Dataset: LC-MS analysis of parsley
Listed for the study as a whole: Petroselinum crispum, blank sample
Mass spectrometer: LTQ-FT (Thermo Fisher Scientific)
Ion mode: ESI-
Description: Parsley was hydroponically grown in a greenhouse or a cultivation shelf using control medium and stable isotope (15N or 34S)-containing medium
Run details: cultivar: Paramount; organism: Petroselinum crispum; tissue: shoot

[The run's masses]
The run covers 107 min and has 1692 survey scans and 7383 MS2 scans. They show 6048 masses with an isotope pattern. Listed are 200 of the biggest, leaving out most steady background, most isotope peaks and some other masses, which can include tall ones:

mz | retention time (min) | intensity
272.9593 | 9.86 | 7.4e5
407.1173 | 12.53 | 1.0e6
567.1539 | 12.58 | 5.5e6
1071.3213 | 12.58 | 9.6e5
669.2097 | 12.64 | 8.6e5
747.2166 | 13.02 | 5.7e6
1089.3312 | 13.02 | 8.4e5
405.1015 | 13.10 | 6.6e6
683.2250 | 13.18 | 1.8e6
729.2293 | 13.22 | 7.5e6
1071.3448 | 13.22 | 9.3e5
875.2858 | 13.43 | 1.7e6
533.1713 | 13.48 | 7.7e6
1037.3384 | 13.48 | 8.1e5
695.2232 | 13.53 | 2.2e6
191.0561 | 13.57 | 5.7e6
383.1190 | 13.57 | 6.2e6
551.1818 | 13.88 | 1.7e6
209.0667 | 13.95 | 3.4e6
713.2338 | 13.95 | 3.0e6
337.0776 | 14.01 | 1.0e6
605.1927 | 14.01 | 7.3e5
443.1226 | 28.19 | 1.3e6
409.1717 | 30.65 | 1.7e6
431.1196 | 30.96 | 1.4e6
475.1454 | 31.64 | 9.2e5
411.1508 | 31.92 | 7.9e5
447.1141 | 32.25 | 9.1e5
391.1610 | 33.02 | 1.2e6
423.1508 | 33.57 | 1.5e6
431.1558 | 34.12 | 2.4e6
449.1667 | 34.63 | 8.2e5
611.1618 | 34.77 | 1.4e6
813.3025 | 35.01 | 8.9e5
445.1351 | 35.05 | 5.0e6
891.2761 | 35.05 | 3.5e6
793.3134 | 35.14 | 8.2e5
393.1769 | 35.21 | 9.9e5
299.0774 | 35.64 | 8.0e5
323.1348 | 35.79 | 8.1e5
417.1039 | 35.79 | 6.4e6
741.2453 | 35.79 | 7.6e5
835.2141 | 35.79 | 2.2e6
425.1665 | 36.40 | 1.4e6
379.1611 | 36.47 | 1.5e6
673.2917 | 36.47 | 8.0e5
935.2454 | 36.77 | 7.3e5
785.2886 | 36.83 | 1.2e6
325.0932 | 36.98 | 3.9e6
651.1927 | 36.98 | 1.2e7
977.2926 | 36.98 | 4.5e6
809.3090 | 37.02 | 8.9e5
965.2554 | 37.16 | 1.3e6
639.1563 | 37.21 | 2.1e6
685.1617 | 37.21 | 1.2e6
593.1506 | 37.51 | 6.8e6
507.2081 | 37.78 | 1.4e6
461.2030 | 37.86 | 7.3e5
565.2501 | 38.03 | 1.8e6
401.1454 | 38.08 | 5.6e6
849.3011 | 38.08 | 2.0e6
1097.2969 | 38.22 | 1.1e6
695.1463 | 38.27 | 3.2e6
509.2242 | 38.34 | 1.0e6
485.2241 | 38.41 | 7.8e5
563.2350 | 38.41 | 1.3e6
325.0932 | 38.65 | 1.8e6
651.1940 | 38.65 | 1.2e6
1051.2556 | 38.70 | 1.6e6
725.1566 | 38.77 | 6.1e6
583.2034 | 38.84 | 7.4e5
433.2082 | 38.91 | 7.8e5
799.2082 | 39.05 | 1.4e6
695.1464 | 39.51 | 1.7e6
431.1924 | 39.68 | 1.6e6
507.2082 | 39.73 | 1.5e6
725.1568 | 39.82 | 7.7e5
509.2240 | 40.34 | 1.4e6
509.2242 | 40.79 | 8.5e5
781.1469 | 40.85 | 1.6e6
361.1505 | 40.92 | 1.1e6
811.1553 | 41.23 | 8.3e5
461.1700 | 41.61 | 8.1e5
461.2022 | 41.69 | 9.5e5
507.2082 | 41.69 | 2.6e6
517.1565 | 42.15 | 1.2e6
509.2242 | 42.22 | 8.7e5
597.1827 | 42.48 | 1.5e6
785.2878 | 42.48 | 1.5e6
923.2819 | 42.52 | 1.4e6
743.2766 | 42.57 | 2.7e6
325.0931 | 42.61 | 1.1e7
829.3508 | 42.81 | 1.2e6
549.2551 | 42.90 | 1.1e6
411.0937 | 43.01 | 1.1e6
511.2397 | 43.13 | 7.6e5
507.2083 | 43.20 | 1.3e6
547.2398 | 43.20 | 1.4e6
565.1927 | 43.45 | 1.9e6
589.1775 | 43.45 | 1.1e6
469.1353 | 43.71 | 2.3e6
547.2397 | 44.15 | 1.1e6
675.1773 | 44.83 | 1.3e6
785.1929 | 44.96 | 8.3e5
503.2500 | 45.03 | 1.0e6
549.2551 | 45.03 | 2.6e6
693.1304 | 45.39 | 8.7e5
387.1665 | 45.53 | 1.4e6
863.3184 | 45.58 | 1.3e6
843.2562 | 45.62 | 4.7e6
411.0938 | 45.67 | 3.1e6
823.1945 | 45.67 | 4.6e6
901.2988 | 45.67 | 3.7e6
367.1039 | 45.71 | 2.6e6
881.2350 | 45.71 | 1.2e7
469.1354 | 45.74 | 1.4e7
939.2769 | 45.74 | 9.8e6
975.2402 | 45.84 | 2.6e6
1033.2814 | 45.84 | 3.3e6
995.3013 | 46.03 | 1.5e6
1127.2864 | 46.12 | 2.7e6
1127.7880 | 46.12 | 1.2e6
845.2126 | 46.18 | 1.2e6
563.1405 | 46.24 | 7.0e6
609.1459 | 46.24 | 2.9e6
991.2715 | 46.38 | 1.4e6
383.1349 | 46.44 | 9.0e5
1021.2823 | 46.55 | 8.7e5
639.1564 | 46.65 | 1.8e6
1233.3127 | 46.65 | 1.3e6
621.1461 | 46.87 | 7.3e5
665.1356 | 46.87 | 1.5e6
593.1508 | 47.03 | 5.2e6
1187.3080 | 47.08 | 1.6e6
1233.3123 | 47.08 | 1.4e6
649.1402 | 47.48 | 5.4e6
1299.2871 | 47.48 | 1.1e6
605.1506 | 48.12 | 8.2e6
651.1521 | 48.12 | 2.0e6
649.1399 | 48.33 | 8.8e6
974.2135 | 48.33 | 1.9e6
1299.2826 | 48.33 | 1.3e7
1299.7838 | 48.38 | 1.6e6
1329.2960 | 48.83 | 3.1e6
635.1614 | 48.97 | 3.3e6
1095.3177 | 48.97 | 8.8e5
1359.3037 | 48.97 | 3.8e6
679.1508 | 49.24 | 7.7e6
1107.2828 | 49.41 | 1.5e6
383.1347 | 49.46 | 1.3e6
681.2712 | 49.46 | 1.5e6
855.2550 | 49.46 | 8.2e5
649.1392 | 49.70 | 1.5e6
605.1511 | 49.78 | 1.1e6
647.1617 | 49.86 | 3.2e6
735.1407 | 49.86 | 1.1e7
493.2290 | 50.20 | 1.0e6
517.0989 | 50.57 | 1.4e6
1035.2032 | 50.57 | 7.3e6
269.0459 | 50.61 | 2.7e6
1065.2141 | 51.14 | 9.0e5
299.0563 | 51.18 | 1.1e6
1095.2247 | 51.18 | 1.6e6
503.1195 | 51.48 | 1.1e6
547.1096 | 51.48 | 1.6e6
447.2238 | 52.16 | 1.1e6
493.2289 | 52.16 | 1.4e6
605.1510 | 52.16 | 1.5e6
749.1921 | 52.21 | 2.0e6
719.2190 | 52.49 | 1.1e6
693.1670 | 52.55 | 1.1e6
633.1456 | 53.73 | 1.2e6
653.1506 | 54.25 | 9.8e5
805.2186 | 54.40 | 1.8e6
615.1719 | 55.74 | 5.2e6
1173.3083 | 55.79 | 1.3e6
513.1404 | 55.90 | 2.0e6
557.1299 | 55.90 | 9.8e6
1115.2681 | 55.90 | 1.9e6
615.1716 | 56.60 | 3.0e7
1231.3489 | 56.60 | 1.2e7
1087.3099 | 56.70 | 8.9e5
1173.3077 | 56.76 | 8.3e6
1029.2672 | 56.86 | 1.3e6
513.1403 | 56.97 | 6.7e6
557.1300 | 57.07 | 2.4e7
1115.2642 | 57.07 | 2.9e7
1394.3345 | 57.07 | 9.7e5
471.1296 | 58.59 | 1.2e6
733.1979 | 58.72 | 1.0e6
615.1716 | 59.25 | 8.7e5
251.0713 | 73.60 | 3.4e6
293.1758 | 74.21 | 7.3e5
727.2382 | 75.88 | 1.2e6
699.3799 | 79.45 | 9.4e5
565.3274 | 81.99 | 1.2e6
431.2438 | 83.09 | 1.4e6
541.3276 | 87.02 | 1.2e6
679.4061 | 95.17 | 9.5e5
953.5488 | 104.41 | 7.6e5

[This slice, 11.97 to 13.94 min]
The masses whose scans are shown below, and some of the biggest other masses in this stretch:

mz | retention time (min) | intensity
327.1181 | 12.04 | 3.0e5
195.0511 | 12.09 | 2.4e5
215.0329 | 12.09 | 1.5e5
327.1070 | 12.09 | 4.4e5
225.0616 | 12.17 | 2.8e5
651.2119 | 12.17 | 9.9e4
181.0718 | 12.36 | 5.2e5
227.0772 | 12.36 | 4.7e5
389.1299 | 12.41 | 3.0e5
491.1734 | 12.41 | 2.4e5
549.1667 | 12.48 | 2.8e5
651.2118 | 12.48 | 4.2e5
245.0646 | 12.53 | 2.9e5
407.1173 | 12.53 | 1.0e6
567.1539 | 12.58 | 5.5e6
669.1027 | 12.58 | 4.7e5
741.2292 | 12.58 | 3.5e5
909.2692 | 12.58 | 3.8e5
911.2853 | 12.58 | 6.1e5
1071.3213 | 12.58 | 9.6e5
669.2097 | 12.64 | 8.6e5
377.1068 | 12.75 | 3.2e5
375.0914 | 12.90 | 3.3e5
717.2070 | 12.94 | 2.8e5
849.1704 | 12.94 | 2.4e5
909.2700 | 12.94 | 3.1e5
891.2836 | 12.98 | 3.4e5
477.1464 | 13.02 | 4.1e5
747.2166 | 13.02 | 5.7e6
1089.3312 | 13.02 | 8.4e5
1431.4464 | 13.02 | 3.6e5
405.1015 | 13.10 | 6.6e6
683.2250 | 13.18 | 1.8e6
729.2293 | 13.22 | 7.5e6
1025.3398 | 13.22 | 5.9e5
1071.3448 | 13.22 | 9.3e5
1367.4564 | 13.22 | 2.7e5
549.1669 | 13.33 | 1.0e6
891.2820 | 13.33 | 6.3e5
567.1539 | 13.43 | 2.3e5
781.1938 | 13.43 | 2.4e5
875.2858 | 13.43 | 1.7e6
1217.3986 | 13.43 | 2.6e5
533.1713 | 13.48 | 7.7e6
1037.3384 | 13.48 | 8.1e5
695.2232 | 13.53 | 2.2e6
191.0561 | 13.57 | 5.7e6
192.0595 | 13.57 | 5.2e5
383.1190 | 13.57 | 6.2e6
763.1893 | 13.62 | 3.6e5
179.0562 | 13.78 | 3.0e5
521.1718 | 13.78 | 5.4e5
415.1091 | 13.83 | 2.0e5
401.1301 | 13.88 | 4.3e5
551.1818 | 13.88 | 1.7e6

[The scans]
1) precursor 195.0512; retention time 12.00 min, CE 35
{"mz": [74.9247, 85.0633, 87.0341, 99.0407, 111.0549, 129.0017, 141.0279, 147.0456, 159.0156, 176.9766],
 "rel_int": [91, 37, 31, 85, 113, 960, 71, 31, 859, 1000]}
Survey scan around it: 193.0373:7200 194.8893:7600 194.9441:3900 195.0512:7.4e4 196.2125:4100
Tentative composition C6H11O7-. This scan alone may not settle the call. Much of the strong signal is not assigned to this ion.

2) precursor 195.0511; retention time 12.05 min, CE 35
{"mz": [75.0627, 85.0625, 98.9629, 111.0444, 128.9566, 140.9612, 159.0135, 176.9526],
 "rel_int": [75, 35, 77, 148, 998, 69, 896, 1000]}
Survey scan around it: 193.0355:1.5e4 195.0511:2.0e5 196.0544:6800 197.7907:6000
Tentative composition C6H11O7-. This scan alone may not settle the call. Much of the strong signal is not assigned to this ion.

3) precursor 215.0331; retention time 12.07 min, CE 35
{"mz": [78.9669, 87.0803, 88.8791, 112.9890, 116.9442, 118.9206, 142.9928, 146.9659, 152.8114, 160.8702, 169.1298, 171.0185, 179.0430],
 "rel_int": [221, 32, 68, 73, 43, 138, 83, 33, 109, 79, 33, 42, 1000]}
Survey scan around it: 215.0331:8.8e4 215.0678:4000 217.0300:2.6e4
Tentative composition C5H12O7P-. This scan alone may not settle the call. Much of the strong signal is not assigned to this ion.

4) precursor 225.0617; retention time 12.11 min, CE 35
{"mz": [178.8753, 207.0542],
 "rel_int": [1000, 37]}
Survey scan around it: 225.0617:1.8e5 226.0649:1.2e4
Tentative composition C7H13O8-. Much of the strong signal is not assigned to this ion.

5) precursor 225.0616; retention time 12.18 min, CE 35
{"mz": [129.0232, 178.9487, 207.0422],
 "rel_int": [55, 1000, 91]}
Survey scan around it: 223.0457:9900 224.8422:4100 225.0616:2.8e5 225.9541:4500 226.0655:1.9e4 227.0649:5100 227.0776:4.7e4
Tentative composition C7H13O8-. This scan alone may not settle the call. Much of the strong signal is not assigned to this ion.

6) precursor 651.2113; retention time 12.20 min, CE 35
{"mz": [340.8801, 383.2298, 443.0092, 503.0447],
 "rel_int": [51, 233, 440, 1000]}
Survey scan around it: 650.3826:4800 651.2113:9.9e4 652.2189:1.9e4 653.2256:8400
Tentative formulas, best first: C22H44N4O12PS2- 0.16.

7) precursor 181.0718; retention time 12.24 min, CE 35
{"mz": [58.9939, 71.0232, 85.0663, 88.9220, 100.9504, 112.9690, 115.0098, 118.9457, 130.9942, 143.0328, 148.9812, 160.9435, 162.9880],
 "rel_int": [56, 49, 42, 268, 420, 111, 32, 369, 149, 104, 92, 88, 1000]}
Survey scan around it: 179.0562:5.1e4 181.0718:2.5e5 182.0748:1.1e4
Tentative composition C6H13O6-. Much of the strong signal is not assigned to this ion.

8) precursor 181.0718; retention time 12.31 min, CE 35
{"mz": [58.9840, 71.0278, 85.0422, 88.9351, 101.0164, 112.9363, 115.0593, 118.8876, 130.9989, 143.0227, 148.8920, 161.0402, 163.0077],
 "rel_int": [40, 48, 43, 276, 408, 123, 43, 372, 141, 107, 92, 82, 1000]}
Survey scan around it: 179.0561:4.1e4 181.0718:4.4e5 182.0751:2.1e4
Tentative composition C6H13O6-. Much of the strong signal is not assigned to this ion.

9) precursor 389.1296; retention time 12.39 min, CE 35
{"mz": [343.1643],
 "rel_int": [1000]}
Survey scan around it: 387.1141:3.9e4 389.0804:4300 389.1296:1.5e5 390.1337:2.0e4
Tentative composition C13H25O13-. Another ion of the same compound would help confirm this. Much of the strong signal is not assigned to this ion.

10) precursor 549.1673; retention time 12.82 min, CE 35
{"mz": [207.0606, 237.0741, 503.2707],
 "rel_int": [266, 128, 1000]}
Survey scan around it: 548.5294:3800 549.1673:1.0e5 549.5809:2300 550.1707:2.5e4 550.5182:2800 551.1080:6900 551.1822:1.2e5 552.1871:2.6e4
Tentative composition C19H33O18-. This scan alone may not settle the call. Much of the strong signal is not assigned to this ion.

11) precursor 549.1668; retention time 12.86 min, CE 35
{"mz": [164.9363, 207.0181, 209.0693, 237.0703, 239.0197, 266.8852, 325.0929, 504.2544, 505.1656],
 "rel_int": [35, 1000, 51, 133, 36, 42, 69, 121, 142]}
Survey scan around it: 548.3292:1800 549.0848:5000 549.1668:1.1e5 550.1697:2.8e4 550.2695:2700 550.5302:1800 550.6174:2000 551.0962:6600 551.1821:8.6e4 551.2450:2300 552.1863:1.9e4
Tentative composition C19H33O18-. This scan alone may not settle the call. Much of the strong signal is not assigned to this ion.

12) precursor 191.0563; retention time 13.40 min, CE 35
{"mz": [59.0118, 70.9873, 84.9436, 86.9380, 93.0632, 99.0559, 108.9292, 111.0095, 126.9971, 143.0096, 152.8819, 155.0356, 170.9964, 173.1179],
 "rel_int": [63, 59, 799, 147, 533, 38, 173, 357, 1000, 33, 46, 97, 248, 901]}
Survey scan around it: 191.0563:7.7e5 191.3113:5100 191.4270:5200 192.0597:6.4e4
Tentative composition C7H11O6-. This scan alone may not settle the call. Much of the strong signal is not assigned to this ion.

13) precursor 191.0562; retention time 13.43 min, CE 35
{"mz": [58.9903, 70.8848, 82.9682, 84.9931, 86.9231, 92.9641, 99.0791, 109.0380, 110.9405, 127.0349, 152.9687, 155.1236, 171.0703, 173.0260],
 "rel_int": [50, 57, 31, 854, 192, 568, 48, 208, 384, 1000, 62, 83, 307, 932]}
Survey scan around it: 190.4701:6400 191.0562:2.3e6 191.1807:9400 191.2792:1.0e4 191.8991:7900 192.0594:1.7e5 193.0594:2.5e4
Likely formula C7H12O6 ([M-H]-, ion C7H11O6-). Much of the strong signal is not assigned to this ion.

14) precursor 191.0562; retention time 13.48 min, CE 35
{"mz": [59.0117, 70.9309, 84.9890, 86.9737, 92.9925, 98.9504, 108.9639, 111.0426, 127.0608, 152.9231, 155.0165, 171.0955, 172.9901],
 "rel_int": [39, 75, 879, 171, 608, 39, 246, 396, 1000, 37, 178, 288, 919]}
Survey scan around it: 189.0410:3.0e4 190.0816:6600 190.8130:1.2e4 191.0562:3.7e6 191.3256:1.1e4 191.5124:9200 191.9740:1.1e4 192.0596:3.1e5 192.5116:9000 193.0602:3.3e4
Tentative composition C7H11O6-. This scan alone may not settle the call. Much of the strong signal is not assigned to this ion.

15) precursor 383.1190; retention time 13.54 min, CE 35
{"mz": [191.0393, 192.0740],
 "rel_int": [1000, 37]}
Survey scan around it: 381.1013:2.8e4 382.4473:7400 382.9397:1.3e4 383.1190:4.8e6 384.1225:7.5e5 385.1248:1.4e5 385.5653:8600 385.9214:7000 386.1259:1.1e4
Tentative composition C14H23O12-. Another ion of the same compound would help confirm this.

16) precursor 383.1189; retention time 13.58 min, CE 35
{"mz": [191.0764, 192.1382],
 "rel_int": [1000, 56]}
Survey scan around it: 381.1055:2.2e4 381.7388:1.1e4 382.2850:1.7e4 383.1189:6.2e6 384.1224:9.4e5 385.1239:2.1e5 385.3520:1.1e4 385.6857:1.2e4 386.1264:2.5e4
Tentative composition C14H23O12-. Another ion of the same compound would help confirm this. Much of the strong signal is not assigned to this ion.

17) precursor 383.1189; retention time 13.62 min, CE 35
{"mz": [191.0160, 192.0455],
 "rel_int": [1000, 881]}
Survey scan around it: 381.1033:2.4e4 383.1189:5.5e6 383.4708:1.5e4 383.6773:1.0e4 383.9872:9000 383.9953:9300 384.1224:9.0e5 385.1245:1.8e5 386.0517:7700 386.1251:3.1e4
Tentative composition C14H23O12-. Another ion of the same compound would help confirm this. Much of the strong signal is not assigned to this ion.

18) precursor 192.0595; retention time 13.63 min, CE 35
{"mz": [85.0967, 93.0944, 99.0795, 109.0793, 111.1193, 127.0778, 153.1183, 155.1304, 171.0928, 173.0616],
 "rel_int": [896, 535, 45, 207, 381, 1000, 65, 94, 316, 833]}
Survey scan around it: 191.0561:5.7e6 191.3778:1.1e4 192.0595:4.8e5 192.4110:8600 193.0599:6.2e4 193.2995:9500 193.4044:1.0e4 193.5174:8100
Tentative composition C7H11O6-. The selected precursor is its M+1 isotope peak.

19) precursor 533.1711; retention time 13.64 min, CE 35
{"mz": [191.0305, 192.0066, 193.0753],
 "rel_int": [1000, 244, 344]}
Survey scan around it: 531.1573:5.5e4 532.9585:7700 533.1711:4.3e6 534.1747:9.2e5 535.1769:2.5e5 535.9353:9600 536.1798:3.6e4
Tentative formulas, best first: C24H29N4O8S- 0.08.

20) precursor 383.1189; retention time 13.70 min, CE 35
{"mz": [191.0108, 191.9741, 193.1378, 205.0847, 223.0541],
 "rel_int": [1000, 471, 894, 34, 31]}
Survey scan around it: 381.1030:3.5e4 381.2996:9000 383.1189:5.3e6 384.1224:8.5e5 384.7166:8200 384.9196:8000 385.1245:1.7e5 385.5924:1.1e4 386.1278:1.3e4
Tentative composition C14H23O12-. Another ion of the same compound would help confirm this. Much of the strong signal is not assigned to this ion.

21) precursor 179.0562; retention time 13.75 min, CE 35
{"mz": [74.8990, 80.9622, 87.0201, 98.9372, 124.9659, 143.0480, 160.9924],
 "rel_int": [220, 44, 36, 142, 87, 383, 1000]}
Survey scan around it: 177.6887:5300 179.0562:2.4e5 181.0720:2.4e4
Tentative composition C6H11O6-. Much of the strong signal is not assigned to this ion.

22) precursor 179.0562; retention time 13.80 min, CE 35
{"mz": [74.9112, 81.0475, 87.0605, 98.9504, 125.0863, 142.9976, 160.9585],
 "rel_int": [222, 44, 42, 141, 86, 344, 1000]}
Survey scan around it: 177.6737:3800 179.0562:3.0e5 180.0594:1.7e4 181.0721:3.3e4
Tentative composition C6H11O6-. Much of the strong signal is not assigned to this ion.

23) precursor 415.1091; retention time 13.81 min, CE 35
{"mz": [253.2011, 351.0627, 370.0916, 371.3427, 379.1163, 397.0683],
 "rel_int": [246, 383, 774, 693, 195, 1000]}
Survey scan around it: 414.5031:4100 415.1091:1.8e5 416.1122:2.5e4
Tentative composition C14H23O14-. Much of the strong signal is not assigned to this ion.

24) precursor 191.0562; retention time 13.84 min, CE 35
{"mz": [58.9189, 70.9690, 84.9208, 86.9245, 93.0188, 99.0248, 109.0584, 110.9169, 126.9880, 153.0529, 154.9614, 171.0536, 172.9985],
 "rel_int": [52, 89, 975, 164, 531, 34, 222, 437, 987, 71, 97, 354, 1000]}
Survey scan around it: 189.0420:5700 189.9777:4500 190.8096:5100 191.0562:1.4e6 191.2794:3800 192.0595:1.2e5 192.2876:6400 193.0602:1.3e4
Composition C7H11O6-; not identified further. This scan alone may not settle the call. Much of the strong signal is not assigned to this ion.

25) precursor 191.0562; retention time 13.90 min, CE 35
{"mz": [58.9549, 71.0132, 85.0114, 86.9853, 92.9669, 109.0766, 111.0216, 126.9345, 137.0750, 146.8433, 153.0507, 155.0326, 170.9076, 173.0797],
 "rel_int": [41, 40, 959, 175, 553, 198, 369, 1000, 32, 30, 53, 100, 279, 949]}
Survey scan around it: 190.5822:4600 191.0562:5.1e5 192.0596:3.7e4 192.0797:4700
Composition C7H11O6-; not identified further. This scan alone may not settle the call. Much of the strong signal is not assigned to this ion.

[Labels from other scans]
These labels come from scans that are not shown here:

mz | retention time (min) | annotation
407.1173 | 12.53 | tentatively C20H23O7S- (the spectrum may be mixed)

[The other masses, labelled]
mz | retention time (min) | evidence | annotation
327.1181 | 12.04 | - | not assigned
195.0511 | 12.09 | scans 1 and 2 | tentatively C6H11O7- (the spectrum may be mixed)
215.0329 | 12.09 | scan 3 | tentatively C5H12O7P- (the spectrum may be mixed)
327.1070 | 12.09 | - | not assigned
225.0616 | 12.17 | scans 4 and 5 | tentatively C7H13O8- (the spectrum may be mixed)
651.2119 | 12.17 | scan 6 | not assigned
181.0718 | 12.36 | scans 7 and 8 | tentatively C6H13O6- (the spectrum may be mixed)
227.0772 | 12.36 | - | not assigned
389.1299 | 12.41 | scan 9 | tentatively C13H25O13- (the spectrum may be mixed)
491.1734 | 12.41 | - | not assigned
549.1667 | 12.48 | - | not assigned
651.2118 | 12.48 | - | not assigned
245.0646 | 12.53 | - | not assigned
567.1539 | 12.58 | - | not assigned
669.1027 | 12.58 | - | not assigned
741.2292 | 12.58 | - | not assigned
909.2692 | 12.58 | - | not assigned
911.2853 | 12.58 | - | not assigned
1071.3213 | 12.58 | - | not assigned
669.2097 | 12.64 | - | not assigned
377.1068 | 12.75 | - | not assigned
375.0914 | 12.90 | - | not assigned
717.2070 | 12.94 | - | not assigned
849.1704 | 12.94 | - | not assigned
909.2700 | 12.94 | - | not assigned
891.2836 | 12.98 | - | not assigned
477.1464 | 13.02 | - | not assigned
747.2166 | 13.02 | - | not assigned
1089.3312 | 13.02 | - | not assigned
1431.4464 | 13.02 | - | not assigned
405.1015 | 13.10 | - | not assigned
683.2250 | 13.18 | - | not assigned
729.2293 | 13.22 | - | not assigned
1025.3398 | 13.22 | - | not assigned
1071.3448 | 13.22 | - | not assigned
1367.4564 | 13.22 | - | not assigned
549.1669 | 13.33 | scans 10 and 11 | tentatively C19H33O18- (the spectrum may be mixed)
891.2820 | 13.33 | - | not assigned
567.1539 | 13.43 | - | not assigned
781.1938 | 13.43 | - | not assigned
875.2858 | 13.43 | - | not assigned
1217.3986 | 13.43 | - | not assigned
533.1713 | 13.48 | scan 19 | not assigned
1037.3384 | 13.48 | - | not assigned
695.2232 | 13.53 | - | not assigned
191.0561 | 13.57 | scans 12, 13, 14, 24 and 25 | probably C7H12O6 [M-H]- (the spectrum may be mixed)
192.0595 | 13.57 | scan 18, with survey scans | probably an isotope peak of 191.0561
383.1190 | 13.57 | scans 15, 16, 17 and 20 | tentatively C14H23O12-
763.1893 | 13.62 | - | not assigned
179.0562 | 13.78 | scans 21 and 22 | tentatively C6H11O6- (the spectrum may be mixed)
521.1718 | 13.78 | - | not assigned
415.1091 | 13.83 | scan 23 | tentatively C14H23O14- (the spectrum may be mixed)
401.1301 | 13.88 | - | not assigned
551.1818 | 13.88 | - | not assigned